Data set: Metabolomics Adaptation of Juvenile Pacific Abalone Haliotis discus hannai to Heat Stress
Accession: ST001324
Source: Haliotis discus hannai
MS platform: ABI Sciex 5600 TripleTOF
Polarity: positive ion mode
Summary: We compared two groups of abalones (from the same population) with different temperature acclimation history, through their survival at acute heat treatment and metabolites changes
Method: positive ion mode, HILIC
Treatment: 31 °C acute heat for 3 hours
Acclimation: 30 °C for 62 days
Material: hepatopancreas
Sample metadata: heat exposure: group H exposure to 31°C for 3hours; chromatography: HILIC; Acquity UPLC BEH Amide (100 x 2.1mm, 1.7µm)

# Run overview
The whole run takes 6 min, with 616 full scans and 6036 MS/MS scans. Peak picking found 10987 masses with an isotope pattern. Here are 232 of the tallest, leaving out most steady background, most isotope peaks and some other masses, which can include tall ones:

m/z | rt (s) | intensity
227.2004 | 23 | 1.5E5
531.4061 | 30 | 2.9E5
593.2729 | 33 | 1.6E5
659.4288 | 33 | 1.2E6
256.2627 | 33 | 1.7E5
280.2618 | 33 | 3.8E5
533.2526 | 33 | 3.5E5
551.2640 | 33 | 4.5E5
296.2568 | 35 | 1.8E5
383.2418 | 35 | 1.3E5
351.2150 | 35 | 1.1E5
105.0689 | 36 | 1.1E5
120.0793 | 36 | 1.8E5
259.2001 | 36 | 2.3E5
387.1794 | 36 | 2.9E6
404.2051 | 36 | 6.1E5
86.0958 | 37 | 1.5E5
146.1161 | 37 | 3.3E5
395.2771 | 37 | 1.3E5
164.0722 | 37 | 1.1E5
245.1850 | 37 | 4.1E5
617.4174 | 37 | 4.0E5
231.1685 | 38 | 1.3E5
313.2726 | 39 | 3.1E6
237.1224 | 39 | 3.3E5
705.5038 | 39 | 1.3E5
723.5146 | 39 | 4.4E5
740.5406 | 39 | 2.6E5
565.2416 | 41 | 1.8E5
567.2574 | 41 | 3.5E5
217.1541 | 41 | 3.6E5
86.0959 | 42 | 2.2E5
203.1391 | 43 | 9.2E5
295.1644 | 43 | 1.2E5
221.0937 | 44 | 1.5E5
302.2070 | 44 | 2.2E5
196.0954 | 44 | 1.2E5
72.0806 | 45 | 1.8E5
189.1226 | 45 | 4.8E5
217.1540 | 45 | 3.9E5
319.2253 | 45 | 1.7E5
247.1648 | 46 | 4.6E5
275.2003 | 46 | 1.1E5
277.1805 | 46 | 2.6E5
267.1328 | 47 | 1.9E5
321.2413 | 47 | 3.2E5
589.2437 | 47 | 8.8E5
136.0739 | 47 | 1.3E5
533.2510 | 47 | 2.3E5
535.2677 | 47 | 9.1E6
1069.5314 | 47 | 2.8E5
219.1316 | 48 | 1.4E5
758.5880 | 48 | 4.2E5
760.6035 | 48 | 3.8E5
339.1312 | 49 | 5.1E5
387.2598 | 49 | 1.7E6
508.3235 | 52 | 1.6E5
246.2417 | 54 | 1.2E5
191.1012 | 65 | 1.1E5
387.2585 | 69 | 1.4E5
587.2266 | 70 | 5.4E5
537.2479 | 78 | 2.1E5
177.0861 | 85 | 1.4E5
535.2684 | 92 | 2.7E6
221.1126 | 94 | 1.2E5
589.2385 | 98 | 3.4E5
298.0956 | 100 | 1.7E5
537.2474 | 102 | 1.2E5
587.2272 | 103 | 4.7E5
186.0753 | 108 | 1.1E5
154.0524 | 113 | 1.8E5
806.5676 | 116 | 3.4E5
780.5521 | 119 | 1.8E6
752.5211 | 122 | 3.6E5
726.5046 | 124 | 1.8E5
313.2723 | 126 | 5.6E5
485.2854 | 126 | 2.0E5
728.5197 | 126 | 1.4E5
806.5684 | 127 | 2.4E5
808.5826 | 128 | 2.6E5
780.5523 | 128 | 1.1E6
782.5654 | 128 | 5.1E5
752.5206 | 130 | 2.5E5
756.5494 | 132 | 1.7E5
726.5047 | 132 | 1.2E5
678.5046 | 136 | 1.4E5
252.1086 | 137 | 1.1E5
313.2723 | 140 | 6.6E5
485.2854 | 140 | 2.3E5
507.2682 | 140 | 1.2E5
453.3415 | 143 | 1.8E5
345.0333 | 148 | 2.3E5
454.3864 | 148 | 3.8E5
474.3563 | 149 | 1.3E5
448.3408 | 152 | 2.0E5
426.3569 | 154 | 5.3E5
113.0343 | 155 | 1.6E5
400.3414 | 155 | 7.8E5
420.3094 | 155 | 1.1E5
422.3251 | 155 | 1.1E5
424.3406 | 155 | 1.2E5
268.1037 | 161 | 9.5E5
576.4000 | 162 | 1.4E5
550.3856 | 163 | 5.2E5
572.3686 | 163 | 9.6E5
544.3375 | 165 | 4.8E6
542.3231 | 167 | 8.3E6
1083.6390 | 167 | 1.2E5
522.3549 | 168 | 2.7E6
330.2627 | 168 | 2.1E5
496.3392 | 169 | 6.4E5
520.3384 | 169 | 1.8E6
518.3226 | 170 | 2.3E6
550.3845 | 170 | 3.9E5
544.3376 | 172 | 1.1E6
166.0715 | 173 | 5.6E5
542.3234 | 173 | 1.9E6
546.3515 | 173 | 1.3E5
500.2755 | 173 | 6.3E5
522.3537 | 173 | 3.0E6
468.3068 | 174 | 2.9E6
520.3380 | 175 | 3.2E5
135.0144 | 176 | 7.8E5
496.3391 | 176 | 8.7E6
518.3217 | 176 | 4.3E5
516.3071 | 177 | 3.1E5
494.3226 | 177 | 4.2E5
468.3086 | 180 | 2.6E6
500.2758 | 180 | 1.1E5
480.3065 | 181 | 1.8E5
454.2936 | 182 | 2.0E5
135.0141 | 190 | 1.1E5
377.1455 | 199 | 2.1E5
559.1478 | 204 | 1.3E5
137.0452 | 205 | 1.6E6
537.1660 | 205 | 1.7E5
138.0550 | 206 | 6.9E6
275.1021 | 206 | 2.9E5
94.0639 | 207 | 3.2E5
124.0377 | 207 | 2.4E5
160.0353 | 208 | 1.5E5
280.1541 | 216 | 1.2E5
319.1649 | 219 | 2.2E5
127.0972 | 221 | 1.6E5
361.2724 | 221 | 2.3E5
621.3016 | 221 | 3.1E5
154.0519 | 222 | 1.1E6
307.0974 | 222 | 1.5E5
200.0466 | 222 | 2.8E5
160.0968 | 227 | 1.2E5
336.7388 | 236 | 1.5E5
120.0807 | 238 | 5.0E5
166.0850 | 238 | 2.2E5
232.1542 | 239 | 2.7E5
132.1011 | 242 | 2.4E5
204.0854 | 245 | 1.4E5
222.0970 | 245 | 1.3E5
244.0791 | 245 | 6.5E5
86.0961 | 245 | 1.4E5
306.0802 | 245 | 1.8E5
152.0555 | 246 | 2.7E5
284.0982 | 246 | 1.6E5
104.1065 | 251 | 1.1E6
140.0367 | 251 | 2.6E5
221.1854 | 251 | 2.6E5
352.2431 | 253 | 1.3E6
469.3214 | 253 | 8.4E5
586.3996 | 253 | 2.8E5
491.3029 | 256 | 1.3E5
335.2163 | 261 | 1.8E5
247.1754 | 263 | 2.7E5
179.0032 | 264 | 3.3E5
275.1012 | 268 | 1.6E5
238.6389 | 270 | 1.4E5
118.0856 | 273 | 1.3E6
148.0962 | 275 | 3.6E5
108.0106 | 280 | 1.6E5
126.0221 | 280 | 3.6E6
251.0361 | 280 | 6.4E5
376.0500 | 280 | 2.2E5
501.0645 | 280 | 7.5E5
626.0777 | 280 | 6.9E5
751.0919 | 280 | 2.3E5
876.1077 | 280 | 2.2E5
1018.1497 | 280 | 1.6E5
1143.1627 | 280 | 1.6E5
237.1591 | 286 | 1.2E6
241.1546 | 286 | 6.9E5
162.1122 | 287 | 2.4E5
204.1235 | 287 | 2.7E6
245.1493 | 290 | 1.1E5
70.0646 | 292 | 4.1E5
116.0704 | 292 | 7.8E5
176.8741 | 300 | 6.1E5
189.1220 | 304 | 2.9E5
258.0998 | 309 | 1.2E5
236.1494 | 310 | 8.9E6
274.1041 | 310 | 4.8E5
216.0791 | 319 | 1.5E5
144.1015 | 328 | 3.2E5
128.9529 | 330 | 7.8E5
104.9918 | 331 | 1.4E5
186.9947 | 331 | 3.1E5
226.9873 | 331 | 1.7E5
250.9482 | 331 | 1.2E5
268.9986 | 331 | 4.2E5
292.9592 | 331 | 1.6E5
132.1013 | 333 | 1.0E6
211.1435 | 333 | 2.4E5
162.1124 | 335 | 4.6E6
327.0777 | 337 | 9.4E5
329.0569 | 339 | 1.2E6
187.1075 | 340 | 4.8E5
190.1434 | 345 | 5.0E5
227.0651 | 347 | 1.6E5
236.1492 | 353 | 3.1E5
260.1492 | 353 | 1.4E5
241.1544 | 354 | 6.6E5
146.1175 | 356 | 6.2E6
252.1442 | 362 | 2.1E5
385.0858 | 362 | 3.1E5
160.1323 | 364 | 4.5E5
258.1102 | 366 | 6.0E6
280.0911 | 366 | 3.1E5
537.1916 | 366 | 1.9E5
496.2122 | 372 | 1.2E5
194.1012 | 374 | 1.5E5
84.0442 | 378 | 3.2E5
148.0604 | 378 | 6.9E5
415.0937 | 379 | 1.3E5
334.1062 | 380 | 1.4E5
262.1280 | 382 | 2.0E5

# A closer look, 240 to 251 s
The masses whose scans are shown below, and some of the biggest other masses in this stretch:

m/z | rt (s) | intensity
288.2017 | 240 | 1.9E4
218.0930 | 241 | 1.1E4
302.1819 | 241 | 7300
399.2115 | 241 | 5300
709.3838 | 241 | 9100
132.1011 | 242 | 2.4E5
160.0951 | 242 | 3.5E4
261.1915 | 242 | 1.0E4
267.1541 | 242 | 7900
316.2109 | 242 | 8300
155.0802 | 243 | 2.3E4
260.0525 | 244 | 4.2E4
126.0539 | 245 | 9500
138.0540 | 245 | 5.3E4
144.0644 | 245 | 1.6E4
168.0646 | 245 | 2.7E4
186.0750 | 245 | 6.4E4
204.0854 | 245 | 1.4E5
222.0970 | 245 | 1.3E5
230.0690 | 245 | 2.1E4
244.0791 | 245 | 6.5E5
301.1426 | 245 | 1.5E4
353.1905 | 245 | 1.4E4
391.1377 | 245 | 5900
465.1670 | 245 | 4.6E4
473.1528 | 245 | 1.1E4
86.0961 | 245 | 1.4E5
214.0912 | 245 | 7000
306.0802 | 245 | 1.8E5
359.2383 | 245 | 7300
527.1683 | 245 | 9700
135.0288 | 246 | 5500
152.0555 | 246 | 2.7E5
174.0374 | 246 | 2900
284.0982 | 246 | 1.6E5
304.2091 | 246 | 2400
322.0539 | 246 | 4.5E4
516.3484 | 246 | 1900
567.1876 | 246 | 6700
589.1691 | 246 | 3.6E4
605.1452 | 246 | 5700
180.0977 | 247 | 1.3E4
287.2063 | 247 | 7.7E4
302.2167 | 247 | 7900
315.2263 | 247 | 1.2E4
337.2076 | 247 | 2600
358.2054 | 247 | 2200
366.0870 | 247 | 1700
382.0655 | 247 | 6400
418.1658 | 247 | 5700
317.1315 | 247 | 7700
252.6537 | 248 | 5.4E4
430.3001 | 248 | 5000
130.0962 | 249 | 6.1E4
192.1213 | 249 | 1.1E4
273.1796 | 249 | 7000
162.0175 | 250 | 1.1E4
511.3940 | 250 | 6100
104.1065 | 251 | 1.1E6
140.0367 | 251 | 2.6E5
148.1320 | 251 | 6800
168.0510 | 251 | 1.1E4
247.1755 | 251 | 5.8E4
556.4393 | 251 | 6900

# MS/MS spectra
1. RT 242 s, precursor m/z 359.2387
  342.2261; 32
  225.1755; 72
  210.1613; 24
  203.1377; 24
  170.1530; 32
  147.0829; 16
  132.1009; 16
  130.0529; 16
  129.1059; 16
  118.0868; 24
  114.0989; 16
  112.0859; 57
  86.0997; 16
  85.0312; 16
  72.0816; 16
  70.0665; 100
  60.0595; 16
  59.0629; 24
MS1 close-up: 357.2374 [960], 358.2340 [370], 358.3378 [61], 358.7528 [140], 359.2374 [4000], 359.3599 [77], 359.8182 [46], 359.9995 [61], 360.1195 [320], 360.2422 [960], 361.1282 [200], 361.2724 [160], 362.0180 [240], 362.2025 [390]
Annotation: Low-mass fragments fit 118.0868 C5H12NO2+, 72.0816 C4H10N+, 70.0665 C4H8N+.

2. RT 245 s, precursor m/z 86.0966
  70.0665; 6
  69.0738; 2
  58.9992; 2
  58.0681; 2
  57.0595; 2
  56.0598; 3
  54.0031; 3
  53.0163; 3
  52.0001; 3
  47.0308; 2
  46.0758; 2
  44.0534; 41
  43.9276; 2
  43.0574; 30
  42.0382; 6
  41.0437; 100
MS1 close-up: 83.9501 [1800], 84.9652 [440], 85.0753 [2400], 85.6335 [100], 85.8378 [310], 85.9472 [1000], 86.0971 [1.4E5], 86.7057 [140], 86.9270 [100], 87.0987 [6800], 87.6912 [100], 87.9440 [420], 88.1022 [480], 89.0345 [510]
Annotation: Ion formula probably C5H12N+. May be an in-source fragment. Much of the strong signal is not assigned to this ion.

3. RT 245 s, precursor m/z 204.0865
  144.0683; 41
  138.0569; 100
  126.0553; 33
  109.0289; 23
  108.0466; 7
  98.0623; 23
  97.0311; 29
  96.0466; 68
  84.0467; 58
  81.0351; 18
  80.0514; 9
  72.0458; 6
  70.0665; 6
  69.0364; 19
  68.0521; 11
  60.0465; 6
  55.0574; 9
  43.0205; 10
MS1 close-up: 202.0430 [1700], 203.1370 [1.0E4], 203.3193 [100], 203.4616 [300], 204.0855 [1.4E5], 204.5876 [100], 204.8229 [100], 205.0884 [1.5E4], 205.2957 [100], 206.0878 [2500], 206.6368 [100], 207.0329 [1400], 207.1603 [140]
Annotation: The ion is C8H14NO5+. Class: Organooxygen compounds.
Peak assignments:
70.0665 = C4H8N+
72.0458 = C3H6NO+
80.0514 = C5H6N+
81.0351 = C5H5O+
96.0466 = C5H6NO+
98.0623 = C5H8NO+
108.0466 = C6H6NO+
109.0289 = C6H5O2+
126.0553 = C6H8NO2+ (loss of C2H6O3)
138.0569 = C7H8NO2+

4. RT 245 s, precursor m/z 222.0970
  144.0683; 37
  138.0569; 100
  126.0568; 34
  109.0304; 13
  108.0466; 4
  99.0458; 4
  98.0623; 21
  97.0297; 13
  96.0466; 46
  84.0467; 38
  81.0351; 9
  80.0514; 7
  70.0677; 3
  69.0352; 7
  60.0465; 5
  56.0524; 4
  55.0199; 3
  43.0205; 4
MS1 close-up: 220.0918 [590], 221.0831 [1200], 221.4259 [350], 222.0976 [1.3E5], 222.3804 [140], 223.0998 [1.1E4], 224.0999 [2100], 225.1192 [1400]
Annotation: Ion C8H16NO6+, likely [M+H]+ of C8H15NO6; structure open. Class: Organooxygen compounds.
Candidates for C8H15NO6 [M+H]+, with the chance of each:
N-acetylglucosamine, CC(=O)NC1C(O)OC(CO)C(O)C1O (38%)
N-Acetyl-D-Mannosamine, CC(=O)NC(C=O)C(O)C(O)C(O)CO (11%)
CC(=O)NC(C(=O)C(O)CO)C(O)CO (4%)
other (47%)
Peak assignments:
69.0352 = C4H5O+
80.0514 = C5H6N+
81.0351 = C5H5O+
96.0466 = C5H6NO+
97.0297 = C5H5O2+
98.0623 = C5H8NO+
99.0458 = C5H7O2+
109.0304 = C6H5O2+
126.0568 = C6H8NO2+
138.0569 = C7H8NO2+

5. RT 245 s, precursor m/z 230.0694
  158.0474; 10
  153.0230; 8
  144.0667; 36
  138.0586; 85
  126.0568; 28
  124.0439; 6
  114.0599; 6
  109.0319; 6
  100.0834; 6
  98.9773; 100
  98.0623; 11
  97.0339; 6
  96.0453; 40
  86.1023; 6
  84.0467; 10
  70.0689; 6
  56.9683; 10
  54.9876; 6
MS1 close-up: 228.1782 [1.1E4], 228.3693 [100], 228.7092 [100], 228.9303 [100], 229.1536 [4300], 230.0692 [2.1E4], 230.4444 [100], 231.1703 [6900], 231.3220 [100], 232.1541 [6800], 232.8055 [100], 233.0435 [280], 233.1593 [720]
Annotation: Formula candidates: C6H16NO6S+, score 0.14. Low-mass fragments fit 98.0623 C5H8NO+.

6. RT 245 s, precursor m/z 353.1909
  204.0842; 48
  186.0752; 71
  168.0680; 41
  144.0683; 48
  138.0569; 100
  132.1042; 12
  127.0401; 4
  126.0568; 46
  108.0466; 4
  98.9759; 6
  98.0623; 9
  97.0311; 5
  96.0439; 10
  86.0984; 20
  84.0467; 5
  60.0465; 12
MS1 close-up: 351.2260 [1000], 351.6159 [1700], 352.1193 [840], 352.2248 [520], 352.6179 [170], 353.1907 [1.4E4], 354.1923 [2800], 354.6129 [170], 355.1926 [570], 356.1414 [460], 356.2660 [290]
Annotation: Low-mass fragments fit 132.1042 C6H14NO2+, 98.0623 C5H8NO+, 86.0984 C5H12N+.

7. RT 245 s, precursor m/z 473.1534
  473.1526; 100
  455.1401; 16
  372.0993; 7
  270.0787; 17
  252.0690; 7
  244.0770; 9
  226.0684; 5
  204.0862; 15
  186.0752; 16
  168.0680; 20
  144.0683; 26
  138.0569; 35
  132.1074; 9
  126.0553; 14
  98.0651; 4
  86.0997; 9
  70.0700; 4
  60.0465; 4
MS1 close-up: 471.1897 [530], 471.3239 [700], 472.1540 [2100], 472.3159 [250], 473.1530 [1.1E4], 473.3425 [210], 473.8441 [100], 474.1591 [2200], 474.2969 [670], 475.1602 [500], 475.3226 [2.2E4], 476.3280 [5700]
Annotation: Formula candidates: C25H24F3N2O2S+, score 0.41. Losses from the precursor: C8H13NO5 to 270.0787.

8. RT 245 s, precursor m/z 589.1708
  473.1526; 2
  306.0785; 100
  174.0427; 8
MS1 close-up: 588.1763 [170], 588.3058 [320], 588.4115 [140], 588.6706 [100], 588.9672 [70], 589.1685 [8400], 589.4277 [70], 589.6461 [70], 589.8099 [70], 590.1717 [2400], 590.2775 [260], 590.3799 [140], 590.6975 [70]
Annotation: Ion formula probably C20H26N10NaO10+.

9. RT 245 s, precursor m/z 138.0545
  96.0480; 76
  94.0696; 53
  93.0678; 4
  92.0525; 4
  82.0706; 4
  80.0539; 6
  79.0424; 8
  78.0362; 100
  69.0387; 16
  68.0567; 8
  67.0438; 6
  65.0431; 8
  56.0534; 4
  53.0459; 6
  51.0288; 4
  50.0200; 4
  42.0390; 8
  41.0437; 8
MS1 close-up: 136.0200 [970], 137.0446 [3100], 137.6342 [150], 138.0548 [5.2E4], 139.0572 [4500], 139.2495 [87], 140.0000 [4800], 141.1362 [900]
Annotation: The ion is C7H8NO2+. May be an in-source fragment. Much of the strong signal is not assigned to this ion.

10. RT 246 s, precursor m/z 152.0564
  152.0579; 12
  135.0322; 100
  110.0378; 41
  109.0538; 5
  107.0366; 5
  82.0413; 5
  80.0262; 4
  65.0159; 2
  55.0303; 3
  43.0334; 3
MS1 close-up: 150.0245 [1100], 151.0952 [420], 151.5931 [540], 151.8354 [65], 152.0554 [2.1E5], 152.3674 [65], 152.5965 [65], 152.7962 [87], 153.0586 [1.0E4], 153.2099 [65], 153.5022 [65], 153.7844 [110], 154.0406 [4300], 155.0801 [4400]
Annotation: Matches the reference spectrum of guanine. Formula C5H5N5O, ion [M+H]+, structure N=c1nc(O)c2nc[nH]c2[nH]1. The spectrum does not separate it from Isoguanine (Nc1nc(=O)[nH]c2nc[nH]c12).
Peak assignments:
55.0303 = C2H3N2+ (loss of C3H3N3O)
107.0366 = C4H3N4+ (loss of CH3NO)
135.0322 = C5H3N4O+ (loss of NH3)
152.0579 = C5H6N5O+ (precursor)

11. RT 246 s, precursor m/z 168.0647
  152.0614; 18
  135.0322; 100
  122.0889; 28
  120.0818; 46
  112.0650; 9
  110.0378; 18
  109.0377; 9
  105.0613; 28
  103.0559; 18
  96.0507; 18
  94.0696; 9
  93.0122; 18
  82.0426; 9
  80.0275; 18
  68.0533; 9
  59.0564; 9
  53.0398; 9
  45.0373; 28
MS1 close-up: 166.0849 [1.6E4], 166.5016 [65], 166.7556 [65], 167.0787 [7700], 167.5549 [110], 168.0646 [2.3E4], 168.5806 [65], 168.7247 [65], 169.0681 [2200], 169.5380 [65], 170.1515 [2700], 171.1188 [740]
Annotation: Ion formula probably C8H10NO3+.

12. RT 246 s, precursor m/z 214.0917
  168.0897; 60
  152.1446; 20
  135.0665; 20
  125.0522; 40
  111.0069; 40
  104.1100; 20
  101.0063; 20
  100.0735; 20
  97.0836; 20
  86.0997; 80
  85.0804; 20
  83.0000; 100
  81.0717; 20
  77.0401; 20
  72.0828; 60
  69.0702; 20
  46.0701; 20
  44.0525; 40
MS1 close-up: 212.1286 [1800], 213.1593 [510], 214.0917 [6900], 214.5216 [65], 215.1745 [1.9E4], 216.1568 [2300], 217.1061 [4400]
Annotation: Low-mass fragments fit 81.0717 C6H9+, 77.0401 C6H5+, 72.0828 C4H10N+, 69.0702 C5H9+.

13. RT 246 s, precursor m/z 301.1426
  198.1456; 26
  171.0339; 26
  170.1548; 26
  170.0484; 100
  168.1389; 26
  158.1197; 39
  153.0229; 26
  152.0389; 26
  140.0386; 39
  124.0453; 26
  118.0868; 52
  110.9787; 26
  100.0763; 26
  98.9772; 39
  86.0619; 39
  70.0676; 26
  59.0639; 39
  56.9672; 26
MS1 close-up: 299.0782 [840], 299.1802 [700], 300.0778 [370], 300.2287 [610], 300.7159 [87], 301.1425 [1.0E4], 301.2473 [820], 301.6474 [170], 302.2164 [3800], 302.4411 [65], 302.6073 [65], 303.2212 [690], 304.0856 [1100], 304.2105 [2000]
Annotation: Low-mass fragments fit 118.0868 C5H12NO2+, 86.0619 C4H8NO+.

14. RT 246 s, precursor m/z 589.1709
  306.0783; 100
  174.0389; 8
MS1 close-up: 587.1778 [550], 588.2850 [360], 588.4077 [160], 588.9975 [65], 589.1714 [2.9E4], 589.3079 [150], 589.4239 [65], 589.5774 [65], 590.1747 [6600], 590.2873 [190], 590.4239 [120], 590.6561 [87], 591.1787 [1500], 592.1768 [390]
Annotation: Ion formula probably C20H26N10NaO10+.

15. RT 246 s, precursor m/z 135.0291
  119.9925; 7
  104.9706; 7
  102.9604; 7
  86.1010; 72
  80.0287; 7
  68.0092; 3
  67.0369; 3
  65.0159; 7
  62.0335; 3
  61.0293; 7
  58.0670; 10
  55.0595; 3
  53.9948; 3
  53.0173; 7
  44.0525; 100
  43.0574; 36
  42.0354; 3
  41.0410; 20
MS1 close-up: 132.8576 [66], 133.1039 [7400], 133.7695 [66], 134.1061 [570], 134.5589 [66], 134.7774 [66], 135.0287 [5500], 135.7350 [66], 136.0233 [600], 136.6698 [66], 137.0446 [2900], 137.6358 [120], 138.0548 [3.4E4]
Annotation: Comes out with scan 10, and the two masses fit one molecule, C5H5N5O, as [M+H]+ there and [M+H-NH3]+ here. Without that clue: Low-mass fragments fit 61.0293 C2H5O2+.

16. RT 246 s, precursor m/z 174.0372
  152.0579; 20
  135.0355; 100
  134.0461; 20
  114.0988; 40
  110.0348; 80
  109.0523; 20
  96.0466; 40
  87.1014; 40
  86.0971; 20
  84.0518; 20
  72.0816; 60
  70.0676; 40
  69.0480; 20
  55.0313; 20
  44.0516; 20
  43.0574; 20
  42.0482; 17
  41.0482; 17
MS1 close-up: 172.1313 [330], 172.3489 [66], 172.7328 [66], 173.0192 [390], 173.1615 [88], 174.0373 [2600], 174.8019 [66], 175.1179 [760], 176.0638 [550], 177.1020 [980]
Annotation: Comes out with scan 10, and the two masses fit one molecule, C5H5N5O, as [M+H]+ there and [M+Na]+ here. The ion is then C5H5N5NaO+.

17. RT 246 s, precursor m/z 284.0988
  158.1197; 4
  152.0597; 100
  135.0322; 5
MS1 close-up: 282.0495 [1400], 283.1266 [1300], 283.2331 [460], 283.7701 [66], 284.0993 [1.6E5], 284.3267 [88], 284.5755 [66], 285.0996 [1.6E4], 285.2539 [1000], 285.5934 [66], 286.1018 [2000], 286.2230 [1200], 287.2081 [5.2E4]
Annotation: The ion is C10H14N5O5+.
Peak assignments:
135.0322 = C5H3N4O+

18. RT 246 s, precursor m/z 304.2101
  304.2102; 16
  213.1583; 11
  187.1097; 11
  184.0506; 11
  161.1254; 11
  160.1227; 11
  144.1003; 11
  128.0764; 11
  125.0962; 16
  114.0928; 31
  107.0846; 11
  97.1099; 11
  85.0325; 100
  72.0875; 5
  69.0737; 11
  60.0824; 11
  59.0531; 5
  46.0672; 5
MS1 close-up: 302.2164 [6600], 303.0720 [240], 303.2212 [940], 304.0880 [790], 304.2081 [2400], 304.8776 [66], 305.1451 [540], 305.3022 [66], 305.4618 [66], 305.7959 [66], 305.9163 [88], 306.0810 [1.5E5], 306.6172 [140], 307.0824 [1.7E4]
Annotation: Ion formula probably C15H30NO5+. Much of the strong signal is not assigned to this ion.

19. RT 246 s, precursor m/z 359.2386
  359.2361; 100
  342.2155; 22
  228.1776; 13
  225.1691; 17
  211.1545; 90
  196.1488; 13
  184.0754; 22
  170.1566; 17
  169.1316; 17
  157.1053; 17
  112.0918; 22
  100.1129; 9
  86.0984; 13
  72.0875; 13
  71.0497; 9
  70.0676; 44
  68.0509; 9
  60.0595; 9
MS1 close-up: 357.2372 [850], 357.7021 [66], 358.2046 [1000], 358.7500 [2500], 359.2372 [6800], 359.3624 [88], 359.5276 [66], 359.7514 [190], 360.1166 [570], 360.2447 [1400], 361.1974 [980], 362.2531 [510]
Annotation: Losses from the precursor: NH3 to 342.2155. Low-mass fragments fit 170.1566 C10H20NO+, 100.1129 C6H14N+, 86.0984 C5H12N+, 68.0509 C4H6N+.

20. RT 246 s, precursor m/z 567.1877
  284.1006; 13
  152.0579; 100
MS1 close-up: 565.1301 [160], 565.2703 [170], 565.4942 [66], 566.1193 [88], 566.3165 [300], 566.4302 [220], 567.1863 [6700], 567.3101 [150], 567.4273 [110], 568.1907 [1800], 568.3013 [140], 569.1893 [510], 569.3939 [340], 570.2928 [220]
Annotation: Appears at about the same time as scan 8, and the two masses fit one molecule, C20H26N10O10, as [M+Na]+ there and [M+H]+ here. That would make the ion C20H27N10O10+.

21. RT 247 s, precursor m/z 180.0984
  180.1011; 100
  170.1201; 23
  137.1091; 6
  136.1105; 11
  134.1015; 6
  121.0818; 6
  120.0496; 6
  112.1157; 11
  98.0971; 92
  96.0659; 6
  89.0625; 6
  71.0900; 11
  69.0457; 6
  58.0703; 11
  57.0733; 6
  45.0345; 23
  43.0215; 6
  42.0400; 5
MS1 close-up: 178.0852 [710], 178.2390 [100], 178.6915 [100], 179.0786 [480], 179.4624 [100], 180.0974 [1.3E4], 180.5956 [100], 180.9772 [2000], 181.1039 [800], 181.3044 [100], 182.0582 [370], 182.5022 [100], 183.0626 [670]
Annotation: Losses from the precursor: CO2 to 136.1105. Low-mass fragments fit 98.0971 C6H12N+, 45.0345 C2H5O+.

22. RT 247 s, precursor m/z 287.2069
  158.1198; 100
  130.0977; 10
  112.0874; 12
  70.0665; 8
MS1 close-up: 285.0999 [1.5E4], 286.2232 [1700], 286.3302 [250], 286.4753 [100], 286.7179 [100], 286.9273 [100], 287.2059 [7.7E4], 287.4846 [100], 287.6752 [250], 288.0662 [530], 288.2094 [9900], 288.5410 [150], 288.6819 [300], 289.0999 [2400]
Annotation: Ion formula probably C13H27N4O3+.
Peak assignments:
70.0665 = C4H8N+
112.0874 = C5H10N3+
130.0977 = C5H12N3O+
158.1198 = C8H16NO2+

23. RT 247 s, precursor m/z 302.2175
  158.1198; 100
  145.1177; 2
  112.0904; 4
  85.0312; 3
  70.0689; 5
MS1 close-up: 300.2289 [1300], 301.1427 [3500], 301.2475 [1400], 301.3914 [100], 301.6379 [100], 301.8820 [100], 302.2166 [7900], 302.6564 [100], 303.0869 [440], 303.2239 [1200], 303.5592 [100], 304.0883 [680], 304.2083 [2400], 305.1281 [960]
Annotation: No confident match or formula.

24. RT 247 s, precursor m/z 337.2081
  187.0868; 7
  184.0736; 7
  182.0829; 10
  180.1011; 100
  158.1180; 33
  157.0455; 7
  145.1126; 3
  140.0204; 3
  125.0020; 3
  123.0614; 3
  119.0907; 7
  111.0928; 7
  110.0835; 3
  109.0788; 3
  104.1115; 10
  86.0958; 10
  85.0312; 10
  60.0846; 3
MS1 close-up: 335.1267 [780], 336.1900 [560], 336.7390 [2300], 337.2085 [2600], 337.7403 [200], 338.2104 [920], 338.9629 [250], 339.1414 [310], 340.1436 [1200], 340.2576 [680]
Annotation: Ion formula probably C16H30N2NaO4+. Another ion of the same compound would help confirm this.
Peak assignments:
86.0958 = C5H12N+
111.0928 = C6H11N2+
158.1180 = C8H16NO2+
180.1011 = C8H15NNaO2+
182.0829 = C9H12NO3+

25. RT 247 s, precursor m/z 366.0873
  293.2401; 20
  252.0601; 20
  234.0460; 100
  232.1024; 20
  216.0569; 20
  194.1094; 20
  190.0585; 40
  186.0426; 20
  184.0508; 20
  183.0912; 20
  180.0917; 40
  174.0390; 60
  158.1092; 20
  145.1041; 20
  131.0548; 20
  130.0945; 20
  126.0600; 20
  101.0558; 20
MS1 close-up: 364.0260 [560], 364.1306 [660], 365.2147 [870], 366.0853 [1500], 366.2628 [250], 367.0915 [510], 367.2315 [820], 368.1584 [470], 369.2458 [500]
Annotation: Losses from the precursor: C5H8O4 to 234.0460, C6H8O6 to 190.0585.

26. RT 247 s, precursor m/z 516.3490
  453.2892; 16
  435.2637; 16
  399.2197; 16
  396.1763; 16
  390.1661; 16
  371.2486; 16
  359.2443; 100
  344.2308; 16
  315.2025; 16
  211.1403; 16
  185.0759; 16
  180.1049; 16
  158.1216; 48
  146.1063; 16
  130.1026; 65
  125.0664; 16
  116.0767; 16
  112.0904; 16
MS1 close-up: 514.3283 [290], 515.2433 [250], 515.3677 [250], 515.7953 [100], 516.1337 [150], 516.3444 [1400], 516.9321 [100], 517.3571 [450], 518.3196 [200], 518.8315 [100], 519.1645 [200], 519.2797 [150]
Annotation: No confident match or formula.

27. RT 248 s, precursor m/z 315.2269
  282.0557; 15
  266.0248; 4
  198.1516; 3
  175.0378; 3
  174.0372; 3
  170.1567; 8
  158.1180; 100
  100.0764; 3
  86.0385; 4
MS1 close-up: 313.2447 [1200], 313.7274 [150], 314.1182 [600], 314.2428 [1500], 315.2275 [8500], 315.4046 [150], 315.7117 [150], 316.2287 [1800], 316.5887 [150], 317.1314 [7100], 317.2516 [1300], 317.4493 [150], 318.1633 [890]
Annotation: Ion formula probably C16H31N2O4+.
Peak assignments:
158.1180 = C8H16NO2+
170.1567 = C10H20NO+

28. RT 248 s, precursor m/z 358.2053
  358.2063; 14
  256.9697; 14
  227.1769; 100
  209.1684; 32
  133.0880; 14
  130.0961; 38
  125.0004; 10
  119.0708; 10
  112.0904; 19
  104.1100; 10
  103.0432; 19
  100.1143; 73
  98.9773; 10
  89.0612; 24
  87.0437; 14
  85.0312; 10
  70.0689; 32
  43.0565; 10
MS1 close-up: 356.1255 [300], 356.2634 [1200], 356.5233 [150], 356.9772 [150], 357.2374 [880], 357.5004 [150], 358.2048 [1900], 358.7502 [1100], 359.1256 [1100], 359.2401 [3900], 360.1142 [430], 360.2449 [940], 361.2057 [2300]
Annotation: Low-mass fragments fit 119.0708 C5H11O3+, 100.1143 C6H14N+, 89.0612 C4H9O2+, 87.0437 C4H7O2+.

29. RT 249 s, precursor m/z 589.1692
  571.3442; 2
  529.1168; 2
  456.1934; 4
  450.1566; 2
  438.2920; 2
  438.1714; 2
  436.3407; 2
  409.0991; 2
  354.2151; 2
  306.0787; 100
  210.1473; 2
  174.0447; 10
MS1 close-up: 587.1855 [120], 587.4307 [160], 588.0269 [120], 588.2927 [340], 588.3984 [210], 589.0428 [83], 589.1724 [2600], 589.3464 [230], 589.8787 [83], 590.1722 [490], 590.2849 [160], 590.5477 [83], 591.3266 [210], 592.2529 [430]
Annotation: Elutes with scan 17, and together they fit one molecule, C10H13N5O5, as [M+H]+ there and [2M+Na]+ here. The ion is then C20H26N10NaO10+.

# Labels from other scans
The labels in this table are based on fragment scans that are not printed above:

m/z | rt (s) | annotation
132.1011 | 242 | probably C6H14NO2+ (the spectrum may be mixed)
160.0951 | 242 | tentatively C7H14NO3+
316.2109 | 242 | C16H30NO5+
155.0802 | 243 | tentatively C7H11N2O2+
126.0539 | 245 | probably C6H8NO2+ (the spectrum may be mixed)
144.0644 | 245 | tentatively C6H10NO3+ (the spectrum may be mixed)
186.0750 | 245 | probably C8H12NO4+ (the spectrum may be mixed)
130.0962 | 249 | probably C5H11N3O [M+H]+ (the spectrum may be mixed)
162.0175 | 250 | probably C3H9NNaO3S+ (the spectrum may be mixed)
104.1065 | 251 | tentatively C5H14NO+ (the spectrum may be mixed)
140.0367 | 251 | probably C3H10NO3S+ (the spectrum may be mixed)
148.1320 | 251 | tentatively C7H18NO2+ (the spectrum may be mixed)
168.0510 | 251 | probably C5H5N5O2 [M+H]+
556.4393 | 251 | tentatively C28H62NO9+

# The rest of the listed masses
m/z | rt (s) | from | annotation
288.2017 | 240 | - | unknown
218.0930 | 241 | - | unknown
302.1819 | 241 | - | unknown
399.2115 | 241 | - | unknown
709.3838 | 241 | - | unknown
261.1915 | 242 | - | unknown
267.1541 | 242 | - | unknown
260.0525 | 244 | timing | probably [M+K]+ of the molecule that gives 222.0970 (C8H15NO6)
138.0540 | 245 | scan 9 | probably C7H8NO2+ (the spectrum may be mixed)
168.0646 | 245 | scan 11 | tentatively C8H10NO3+
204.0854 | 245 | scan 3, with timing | probably [M+H-H2O]+ of the molecule that gives 222.0970 (C8H15NO6)
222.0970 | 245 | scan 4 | probably C8H15NO6 [M+H]+
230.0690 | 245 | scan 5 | unknown
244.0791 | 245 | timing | probably [M+Na]+ of the molecule that gives 222.0970 (C8H15NO6)
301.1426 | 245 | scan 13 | unknown
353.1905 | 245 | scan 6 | unknown
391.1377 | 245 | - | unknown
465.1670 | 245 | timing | probably [2M+Na]+ of the molecule that gives 222.0970 (C8H15NO6)
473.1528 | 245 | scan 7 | unknown
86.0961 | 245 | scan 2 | tentatively C5H12N+ (the spectrum may be mixed)
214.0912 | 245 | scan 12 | unknown
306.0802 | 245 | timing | probably [M+Na]+ of the molecule that gives 284.0982 (C10H13N5O5)
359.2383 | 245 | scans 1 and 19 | unknown
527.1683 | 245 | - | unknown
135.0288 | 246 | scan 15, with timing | probably [M+H-NH3]+ of the molecule that gives 152.0555 (putatively guanine or an isomer)
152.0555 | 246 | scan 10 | putatively guanine or an isomer, C5H5N5O [M+H]+
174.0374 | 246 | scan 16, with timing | probably [M+Na]+ of the molecule that gives 152.0555 (putatively guanine or an isomer)
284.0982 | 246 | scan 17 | C10H14N5O5+, which with 306.0802, 322.0539, 567.1876, 589.1691 and 605.1452 fits [M+H]+ of C10H13N5O5
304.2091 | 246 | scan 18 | tentatively C15H30NO5+ (the spectrum may be mixed)
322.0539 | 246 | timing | probably [M+K]+ of the molecule that gives 284.0982 (C10H13N5O5)
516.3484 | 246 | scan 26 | unknown
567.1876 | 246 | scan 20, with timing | probably [2M+H]+ of the molecule that gives 284.0982 (C10H13N5O5)
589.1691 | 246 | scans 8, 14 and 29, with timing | probably [2M+Na]+ of the molecule that gives 284.0982 (C10H13N5O5)
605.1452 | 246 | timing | probably [2M+K]+ of the molecule that gives 284.0982 (C10H13N5O5)
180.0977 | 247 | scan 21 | unknown
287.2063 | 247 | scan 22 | tentatively C13H27N4O3+
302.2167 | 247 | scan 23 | unknown
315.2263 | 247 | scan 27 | tentatively C16H31N2O4+
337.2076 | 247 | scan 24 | tentatively C16H30N2NaO4+
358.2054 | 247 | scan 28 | unknown
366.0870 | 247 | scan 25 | unknown
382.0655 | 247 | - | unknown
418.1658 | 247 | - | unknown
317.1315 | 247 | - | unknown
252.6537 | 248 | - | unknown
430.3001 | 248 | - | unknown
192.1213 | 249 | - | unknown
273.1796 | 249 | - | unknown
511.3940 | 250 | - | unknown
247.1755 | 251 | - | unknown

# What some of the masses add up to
- At 245 s, 5 masses probably come from one molecule, C8H15NO6: 222.0970 [M+H]+, 244.0791 [M+Na]+, 260.0525 [M+K]+, 204.0854 [M+H-H2O]+ and 465.1670 [2M+Na]+.
- At 246 s, 3 masses probably come from one molecule, putatively guanine or an isomer (C5H5N5O): 152.0555 [M+H]+, 174.0374 [M+Na]+ and 135.0288 [M+H-NH3]+.
- At 246 s, 6 masses probably come from one molecule, C10H13N5O5: 284.0982 [M+H]+, 306.0802 [M+Na]+, 322.0539 [M+K]+, 567.1876 [2M+H]+, 589.1691 [2M+Na]+ and 605.1452 [2M+K]+.